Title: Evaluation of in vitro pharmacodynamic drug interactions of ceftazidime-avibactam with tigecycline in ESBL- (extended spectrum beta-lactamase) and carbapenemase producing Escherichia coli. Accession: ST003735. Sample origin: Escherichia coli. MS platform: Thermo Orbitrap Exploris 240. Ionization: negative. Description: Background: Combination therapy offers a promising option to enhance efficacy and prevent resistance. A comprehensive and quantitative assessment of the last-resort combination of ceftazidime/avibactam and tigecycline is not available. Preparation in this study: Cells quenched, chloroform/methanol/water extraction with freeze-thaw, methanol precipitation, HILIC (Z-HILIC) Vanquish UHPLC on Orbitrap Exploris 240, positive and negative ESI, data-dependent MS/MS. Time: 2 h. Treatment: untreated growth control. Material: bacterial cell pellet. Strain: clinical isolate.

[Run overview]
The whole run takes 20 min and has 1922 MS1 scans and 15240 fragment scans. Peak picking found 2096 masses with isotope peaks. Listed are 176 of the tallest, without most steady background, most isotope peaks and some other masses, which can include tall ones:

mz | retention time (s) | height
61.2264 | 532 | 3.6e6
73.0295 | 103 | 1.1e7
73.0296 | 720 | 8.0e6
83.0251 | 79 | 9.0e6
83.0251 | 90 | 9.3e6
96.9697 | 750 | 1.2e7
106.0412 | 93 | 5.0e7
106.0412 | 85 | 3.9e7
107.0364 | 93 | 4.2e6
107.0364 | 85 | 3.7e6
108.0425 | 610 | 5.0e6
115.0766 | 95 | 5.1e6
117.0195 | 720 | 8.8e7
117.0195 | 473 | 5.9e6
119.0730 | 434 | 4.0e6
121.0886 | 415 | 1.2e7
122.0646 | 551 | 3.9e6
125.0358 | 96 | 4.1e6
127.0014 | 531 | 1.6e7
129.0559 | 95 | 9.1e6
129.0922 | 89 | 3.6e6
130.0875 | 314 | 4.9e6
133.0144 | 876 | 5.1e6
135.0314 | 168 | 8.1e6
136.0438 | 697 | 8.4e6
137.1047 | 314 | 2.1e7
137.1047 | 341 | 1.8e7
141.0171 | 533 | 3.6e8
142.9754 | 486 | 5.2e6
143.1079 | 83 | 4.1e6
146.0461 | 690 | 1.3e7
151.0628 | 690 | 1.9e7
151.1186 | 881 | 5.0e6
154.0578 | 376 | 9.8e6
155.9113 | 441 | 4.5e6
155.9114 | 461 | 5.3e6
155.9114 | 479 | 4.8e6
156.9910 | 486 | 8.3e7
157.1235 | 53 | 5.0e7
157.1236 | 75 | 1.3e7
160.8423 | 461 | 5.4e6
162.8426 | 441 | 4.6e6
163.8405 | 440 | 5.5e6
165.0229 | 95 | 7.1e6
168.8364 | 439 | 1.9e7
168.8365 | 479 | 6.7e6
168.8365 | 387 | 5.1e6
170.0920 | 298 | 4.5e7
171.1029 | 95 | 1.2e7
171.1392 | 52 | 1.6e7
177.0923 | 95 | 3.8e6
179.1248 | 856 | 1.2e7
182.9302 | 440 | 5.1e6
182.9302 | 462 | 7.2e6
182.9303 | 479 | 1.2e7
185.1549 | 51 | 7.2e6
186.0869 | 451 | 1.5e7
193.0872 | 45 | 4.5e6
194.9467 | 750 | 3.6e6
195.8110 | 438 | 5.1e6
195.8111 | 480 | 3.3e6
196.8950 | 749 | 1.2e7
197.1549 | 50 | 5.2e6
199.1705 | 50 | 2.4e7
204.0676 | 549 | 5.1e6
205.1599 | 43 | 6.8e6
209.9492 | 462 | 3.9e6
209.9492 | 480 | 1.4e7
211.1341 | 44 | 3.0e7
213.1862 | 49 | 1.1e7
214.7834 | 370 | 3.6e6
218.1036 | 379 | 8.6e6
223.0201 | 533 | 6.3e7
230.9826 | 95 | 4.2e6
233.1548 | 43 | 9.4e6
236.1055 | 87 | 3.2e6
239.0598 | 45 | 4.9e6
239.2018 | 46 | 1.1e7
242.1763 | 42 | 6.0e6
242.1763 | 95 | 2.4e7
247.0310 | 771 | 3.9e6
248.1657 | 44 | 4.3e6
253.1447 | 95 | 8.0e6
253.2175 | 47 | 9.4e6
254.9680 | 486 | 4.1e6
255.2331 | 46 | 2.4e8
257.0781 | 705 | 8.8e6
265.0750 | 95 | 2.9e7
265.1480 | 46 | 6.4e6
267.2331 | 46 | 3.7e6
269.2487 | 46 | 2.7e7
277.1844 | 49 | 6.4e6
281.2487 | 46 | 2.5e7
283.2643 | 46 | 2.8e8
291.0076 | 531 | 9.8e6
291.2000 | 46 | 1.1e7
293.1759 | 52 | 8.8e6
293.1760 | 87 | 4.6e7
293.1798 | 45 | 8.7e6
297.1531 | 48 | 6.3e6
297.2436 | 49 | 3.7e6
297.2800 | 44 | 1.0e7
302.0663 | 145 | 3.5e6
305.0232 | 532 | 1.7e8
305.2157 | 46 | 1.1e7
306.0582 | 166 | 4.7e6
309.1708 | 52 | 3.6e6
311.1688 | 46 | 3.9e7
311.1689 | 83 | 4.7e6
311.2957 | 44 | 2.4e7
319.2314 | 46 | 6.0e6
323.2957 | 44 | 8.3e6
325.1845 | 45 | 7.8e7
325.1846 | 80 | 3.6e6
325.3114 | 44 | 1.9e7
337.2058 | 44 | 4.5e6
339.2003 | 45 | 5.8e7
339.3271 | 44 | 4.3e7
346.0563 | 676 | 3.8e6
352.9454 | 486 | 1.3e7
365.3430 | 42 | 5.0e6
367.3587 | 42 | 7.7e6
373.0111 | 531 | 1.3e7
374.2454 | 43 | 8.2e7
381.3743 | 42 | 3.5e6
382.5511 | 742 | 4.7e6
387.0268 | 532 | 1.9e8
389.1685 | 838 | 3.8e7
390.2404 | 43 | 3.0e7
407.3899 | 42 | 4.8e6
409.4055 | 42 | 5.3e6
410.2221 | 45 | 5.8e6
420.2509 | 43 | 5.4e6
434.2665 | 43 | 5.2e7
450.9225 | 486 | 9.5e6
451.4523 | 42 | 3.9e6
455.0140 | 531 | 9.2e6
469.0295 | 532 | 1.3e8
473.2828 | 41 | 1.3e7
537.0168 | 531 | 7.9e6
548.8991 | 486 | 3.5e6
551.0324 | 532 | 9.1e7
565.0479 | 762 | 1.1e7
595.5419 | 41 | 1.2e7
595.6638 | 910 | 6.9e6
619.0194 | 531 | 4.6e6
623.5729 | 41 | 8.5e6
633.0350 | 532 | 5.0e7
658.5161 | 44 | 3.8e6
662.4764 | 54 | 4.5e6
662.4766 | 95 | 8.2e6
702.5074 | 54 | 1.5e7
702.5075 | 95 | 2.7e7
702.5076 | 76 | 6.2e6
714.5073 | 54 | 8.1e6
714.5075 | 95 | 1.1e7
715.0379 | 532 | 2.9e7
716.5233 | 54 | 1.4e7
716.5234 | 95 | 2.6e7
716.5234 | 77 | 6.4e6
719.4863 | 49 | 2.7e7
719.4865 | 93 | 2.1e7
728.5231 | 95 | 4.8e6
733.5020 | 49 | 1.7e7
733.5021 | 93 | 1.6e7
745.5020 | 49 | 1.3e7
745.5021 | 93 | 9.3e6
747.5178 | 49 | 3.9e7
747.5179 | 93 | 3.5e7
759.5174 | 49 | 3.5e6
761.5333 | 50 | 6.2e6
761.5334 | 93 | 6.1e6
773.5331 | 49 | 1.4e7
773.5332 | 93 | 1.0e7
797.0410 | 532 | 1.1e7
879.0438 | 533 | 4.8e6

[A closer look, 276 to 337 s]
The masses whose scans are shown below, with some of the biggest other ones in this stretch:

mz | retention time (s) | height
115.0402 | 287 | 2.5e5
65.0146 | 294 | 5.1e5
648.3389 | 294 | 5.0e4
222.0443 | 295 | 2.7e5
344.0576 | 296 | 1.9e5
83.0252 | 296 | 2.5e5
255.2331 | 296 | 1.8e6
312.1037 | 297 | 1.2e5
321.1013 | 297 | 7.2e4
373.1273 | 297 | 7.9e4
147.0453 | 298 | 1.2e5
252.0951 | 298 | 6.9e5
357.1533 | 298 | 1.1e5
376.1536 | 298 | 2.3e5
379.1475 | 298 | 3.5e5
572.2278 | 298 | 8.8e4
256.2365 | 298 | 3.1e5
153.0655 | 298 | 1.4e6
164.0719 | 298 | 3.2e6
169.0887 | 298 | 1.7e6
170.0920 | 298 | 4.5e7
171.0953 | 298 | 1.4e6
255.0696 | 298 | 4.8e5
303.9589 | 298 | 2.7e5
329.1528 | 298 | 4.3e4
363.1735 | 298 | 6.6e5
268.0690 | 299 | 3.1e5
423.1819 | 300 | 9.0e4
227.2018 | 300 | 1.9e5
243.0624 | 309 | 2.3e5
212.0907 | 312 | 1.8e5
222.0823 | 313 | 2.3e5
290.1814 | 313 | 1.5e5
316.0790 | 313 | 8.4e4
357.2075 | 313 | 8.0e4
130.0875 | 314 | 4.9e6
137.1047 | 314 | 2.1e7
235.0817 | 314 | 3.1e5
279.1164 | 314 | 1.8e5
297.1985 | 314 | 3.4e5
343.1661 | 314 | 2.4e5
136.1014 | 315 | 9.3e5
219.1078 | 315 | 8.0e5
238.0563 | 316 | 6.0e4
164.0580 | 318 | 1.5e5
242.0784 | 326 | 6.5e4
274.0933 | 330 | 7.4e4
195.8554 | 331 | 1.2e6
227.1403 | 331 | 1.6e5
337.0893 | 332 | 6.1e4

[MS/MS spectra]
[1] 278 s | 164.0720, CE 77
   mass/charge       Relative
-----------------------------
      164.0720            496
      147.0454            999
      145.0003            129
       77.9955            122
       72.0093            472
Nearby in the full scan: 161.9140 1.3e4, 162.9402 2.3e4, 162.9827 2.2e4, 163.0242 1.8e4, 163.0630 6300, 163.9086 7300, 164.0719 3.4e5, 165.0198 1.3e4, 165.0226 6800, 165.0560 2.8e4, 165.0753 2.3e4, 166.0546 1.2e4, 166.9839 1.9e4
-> C9H10NO2-; most likely C9H11NO2 as [M-H]-. No structure assigned. Estimated probability 0.94.
Peak formulas, by exact mass: 164.0720 C9H10NO2- (precursor) | 147.0454 C9H7O2- (NH3 lost) | 72.0093 C2H2NO2- (C7H8 lost)
Structure candidates for C9H11NO2 [M-H]-, most likely first: Phenylalanine, NC(Cc1ccccc1)C(=O)O: 16% | other: 84%

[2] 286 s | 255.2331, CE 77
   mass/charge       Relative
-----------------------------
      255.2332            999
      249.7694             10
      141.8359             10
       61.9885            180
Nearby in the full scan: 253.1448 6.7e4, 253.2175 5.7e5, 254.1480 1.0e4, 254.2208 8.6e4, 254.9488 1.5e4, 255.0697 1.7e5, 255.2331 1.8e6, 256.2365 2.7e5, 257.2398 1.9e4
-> Ion formula C16H31O2-; adduct and structure open.

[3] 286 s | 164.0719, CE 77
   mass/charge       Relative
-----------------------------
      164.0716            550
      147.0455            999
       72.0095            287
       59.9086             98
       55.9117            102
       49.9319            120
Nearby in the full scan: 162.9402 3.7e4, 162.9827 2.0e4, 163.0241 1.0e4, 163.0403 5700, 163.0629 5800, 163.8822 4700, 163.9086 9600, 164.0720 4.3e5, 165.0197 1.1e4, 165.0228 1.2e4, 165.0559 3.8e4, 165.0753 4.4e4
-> C9H10NO2-; most likely C9H11NO2 as [M-H]-. No structure assigned. Estimated probability 0.98.
Peak formulas, by exact mass: 164.0716 C9H10NO2- (precursor) | 147.0455 C9H7O2- (NH3 lost) | 72.0095 C2H2NO2- (C7H8 lost)
Structure candidates for C9H11NO2 [M-H]-, most likely first: Phenylalanine, NC(Cc1ccccc1)C(=O)O: 41% | other: 59%

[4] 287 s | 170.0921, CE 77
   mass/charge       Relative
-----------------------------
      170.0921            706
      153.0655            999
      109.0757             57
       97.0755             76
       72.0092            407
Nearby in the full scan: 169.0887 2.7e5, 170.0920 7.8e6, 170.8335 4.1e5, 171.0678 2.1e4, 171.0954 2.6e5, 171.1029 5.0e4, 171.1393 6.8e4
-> Precursor loses NH3 to 153.0655. No formula scored well. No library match.

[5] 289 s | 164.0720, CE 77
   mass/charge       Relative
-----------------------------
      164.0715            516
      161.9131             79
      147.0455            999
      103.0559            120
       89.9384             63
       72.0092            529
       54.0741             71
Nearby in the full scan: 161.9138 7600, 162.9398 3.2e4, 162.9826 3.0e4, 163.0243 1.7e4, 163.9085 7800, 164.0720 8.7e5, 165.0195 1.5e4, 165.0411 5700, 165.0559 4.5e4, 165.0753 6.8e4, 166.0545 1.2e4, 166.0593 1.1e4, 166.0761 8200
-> Best structure, with high confidence: Phenylalanine, NC(Cc1ccccc1)C(=O)O (C9H11NO2, [M-H]-). Estimated probability 0.96. Class: Carboxylic acids and derivatives.
Peak formulas, by exact mass: 164.0715 C9H10NO2- (precursor) | 147.0455 C9H7O2- (NH3 lost) | 103.0559 C8H7- (CH3NO2 lost) | 72.0092 C2H2NO2- (C7H8 lost)
Structure candidates for C9H11NO2 [M-H]-, most likely first: Phenylalanine, NC(Cc1ccccc1)C(=O)O: 96% | other: 4%

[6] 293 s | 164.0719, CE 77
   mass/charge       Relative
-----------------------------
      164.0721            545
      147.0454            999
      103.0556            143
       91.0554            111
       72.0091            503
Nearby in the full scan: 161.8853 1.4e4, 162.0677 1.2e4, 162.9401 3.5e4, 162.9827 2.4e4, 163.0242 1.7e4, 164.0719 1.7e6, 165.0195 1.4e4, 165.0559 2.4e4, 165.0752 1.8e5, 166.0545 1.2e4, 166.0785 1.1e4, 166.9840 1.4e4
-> Best structure, with high confidence: Phenylalanine, NC(Cc1ccccc1)C(=O)O (C9H11NO2, [M-H]-). Estimated probability 0.97.
Peak formulas, by exact mass: 164.0721 C9H10NO2- (precursor) | 147.0454 C9H7O2- (NH3 lost) | 103.0556 C8H7- (CH3NO2 lost) | 91.0554 C7H7- (*Cc1ccccc1) | 72.0091 C2H2NO2- (C7H8 lost)
Structure candidates for C9H11NO2 [M-H]-, most likely first: Phenylalanine, NC(Cc1ccccc1)C(=O)O: 97% | other: 3%

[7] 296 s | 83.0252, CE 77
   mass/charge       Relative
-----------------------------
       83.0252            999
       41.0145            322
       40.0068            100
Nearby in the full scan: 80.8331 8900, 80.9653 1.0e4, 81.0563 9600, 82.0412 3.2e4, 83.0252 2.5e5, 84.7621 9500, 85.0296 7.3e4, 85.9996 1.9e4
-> C3H3N2O-; most likely C3H4N2O as [M-H]-. No structure assigned. Estimated probability 0.98.
Structure candidates for C3H4N2O [M-H]-, most likely first: N-cyanoacetamide, CC(=O)NC#N: 21% | 5-methyl-1,2,4-oxadiazole, Cc1ncno1: 4% | other: 75%

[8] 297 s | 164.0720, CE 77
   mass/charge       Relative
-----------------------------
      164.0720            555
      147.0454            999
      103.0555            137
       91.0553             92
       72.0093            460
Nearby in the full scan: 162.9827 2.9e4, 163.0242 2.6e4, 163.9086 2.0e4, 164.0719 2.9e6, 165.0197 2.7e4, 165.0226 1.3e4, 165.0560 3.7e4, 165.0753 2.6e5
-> Best structure, with high confidence: Phenylalanine, NC(Cc1ccccc1)C(=O)O (C9H11NO2, [M-H]-). Estimated probability 0.97.
Peak formulas, by exact mass: 164.0720 C9H10NO2- (precursor) | 147.0454 C9H7O2- (NH3 lost) | 103.0555 C8H7- (CH3NO2 lost) | 91.0553 C7H7- (*Cc1ccccc1) | 72.0093 C2H2NO2- (C7H8 lost)
Structure candidates for C9H11NO2 [M-H]-, most likely first: Phenylalanine, NC(Cc1ccccc1)C(=O)O: 97% | other: 3%

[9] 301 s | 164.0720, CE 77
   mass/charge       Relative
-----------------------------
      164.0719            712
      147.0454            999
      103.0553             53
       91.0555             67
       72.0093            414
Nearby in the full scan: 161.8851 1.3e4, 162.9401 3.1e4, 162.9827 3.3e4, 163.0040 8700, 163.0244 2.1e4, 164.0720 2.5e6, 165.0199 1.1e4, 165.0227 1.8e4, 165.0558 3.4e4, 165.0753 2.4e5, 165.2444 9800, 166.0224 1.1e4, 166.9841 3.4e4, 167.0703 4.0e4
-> Best structure, with high confidence: Phenylalanine, NC(Cc1ccccc1)C(=O)O (C9H11NO2, [M-H]-). Estimated probability 0.97.
Peak formulas, by exact mass: 164.0719 C9H10NO2- (precursor) | 147.0454 C9H7O2- (NH3 lost) | 103.0553 C8H7- (CH3NO2 lost) | 91.0555 C7H7- (*Cc1ccccc1) | 72.0093 C2H2NO2- (C7H8 lost)
Structure candidates for C9H11NO2 [M-H]-, most likely first: Phenylalanine, NC(Cc1ccccc1)C(=O)O: 97% | other: 3%

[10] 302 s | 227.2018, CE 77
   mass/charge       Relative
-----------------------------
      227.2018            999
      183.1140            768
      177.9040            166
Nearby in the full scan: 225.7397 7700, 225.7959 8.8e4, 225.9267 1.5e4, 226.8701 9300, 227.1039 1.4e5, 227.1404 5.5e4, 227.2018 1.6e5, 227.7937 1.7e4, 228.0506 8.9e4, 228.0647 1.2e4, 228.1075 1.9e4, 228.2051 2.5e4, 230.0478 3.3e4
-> Ion formula C14H27O2-; adduct and structure open. A better scan would help confirm this. The spectrum may be mixed.

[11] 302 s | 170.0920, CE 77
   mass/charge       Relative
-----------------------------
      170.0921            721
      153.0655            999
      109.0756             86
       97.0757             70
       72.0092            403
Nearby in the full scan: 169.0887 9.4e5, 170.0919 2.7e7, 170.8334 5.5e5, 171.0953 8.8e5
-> Precursor loses NH3 to 153.0655. No formula scored well. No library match.

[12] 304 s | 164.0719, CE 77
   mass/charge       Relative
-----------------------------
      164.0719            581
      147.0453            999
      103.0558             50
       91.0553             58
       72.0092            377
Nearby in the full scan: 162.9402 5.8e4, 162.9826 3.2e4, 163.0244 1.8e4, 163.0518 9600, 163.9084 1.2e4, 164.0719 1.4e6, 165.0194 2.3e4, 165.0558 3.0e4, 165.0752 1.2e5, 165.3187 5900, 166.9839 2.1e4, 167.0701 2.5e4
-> Best structure, with high confidence: Phenylalanine, NC(Cc1ccccc1)C(=O)O (C9H11NO2, [M-H]-). Estimated probability 0.97.
Peak formulas, by exact mass: 164.0719 C9H10NO2- (precursor) | 147.0453 C9H7O2- (NH3 lost) | 103.0558 C8H7- (CH3NO2 lost) | 91.0553 C7H7- (*Cc1ccccc1) | 72.0092 C2H2NO2- (C7H8 lost)
Structure candidates for C9H11NO2 [M-H]-, most likely first: Phenylalanine, NC(Cc1ccccc1)C(=O)O: 97% | other: 3%

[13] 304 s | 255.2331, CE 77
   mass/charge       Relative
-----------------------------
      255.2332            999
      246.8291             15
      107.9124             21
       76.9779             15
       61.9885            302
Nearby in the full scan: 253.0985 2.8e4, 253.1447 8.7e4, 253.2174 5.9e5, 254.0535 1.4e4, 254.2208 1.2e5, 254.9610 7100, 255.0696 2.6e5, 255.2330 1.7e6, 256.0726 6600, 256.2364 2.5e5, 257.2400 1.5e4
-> Ion formula C16H31O2-; adduct and structure open.

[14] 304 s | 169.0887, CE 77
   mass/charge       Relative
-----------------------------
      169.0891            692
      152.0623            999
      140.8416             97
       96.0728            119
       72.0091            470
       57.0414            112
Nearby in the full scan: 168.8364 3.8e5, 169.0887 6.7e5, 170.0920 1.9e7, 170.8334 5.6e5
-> Precursor loses NH3 to 152.0623. No formula scored well. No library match.

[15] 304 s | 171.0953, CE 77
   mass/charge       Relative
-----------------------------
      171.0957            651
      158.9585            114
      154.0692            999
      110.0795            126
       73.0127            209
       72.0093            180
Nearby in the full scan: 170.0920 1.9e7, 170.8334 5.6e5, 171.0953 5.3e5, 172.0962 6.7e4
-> Precursor loses NH3 to 154.0692. No formula scored well. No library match. The spectrum may be mixed.

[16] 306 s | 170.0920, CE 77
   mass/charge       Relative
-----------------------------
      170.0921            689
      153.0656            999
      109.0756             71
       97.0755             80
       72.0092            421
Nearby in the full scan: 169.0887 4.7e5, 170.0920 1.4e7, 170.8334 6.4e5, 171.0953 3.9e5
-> Precursor loses NH3 to 153.0656. No formula scored well. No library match.

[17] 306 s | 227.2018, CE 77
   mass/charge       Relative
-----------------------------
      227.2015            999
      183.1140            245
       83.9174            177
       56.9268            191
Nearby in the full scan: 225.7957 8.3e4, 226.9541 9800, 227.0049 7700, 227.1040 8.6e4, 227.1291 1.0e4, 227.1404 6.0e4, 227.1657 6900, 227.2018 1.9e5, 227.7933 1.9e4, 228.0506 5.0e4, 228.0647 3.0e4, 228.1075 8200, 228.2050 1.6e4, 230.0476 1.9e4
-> Ion formula C14H27O2-; adduct and structure open.

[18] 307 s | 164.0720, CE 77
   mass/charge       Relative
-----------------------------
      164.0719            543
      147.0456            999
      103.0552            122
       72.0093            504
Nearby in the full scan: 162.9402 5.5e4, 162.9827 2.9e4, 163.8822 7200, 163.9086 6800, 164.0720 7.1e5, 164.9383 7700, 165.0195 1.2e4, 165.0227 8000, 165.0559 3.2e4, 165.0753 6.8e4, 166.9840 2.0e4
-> Best structure, with high confidence: Phenylalanine, NC(Cc1ccccc1)C(=O)O (C9H11NO2, [M-H]-). Estimated probability 0.97. Class: Carboxylic acids and derivatives.
Peak formulas, by exact mass: 164.0719 C9H10NO2- (precursor) | 147.0456 C9H7O2- (NH3 lost) | 103.0552 C8H7- (CH3NO2 lost) | 72.0093 C2H2NO2- (C7H8 lost)
Structure candidates for C9H11NO2 [M-H]-, most likely first: Phenylalanine, NC(Cc1ccccc1)C(=O)O: 97% | other: 3%

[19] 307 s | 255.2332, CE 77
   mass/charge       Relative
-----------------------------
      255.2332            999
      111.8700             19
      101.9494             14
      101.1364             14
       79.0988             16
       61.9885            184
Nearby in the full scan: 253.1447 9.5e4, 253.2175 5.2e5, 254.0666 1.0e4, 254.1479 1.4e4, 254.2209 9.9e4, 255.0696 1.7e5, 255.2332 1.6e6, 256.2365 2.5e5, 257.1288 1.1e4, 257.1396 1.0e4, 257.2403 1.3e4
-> Ion formula C16H31O2-; adduct and structure open.

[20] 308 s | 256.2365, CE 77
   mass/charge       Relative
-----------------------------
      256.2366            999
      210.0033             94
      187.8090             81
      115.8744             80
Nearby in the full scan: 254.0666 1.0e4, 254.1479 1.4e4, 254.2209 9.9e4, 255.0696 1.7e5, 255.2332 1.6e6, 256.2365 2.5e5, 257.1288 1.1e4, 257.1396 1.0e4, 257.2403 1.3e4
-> Ion formula C16H31O2-; adduct and structure open. The selected precursor is its M+1 isotope peak.

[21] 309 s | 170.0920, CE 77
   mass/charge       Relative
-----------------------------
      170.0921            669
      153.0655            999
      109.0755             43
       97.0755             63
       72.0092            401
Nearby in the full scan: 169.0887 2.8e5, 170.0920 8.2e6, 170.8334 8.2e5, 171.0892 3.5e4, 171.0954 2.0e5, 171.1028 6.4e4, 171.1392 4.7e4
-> Precursor loses NH3 to 153.0655. No formula scored well. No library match.

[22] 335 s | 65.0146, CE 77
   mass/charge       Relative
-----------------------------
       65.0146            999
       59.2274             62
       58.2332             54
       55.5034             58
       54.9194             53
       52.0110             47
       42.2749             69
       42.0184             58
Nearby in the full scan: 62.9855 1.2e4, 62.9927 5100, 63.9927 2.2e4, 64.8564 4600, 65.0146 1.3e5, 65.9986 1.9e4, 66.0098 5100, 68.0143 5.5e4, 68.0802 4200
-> C3HN2-; most likely C3H2N2 as [M-H]-. No structure assigned.

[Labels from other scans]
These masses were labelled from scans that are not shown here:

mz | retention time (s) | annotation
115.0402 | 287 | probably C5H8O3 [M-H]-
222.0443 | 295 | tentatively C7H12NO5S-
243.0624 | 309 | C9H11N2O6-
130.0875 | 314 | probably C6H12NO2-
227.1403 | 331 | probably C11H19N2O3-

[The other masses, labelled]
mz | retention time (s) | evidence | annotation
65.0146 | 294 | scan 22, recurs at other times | probably C3H2N2 [M-H]- (perhaps background, or a peak's tail)
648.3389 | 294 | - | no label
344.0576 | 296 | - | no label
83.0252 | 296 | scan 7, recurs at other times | probably C3H4N2O [M-H]- (perhaps background, or a peak's tail)
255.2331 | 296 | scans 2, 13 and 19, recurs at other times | probably C16H31O2- (perhaps background, or a peak's tail)
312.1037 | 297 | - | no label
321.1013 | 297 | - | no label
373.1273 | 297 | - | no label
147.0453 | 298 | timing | probably an in-source fragment of the molecule that gives 164.0719 (Phenylalanine)
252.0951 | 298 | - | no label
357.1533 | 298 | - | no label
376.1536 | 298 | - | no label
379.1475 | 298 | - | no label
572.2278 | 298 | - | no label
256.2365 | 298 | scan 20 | perhaps an isotope peak of C16H31O2-
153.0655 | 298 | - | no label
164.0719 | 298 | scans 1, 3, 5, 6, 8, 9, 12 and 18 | Phenylalanine, C9H11NO2 [M-H]-
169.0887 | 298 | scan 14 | no label
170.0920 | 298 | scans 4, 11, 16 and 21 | no label
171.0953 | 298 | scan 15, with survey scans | probably an isotope peak of 170.0920
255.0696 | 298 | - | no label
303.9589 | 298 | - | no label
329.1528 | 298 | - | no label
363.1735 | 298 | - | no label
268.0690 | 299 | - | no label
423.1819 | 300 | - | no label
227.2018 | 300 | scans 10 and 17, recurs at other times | probably C14H27O2- (the spectrum may be mixed) (perhaps background, or a peak's tail)
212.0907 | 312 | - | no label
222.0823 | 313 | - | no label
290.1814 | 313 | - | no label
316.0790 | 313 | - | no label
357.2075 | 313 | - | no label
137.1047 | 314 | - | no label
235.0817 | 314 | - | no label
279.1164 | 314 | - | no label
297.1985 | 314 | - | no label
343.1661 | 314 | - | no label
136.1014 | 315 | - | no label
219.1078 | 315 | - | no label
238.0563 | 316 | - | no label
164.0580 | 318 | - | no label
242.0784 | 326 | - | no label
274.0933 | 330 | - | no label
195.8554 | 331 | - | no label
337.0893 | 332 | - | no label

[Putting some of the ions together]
- At 298 s, 2 masses probably come from one molecule, Phenylalanine (C9H11NO2): 164.0719 [M-H]- and 147.0453 fragment.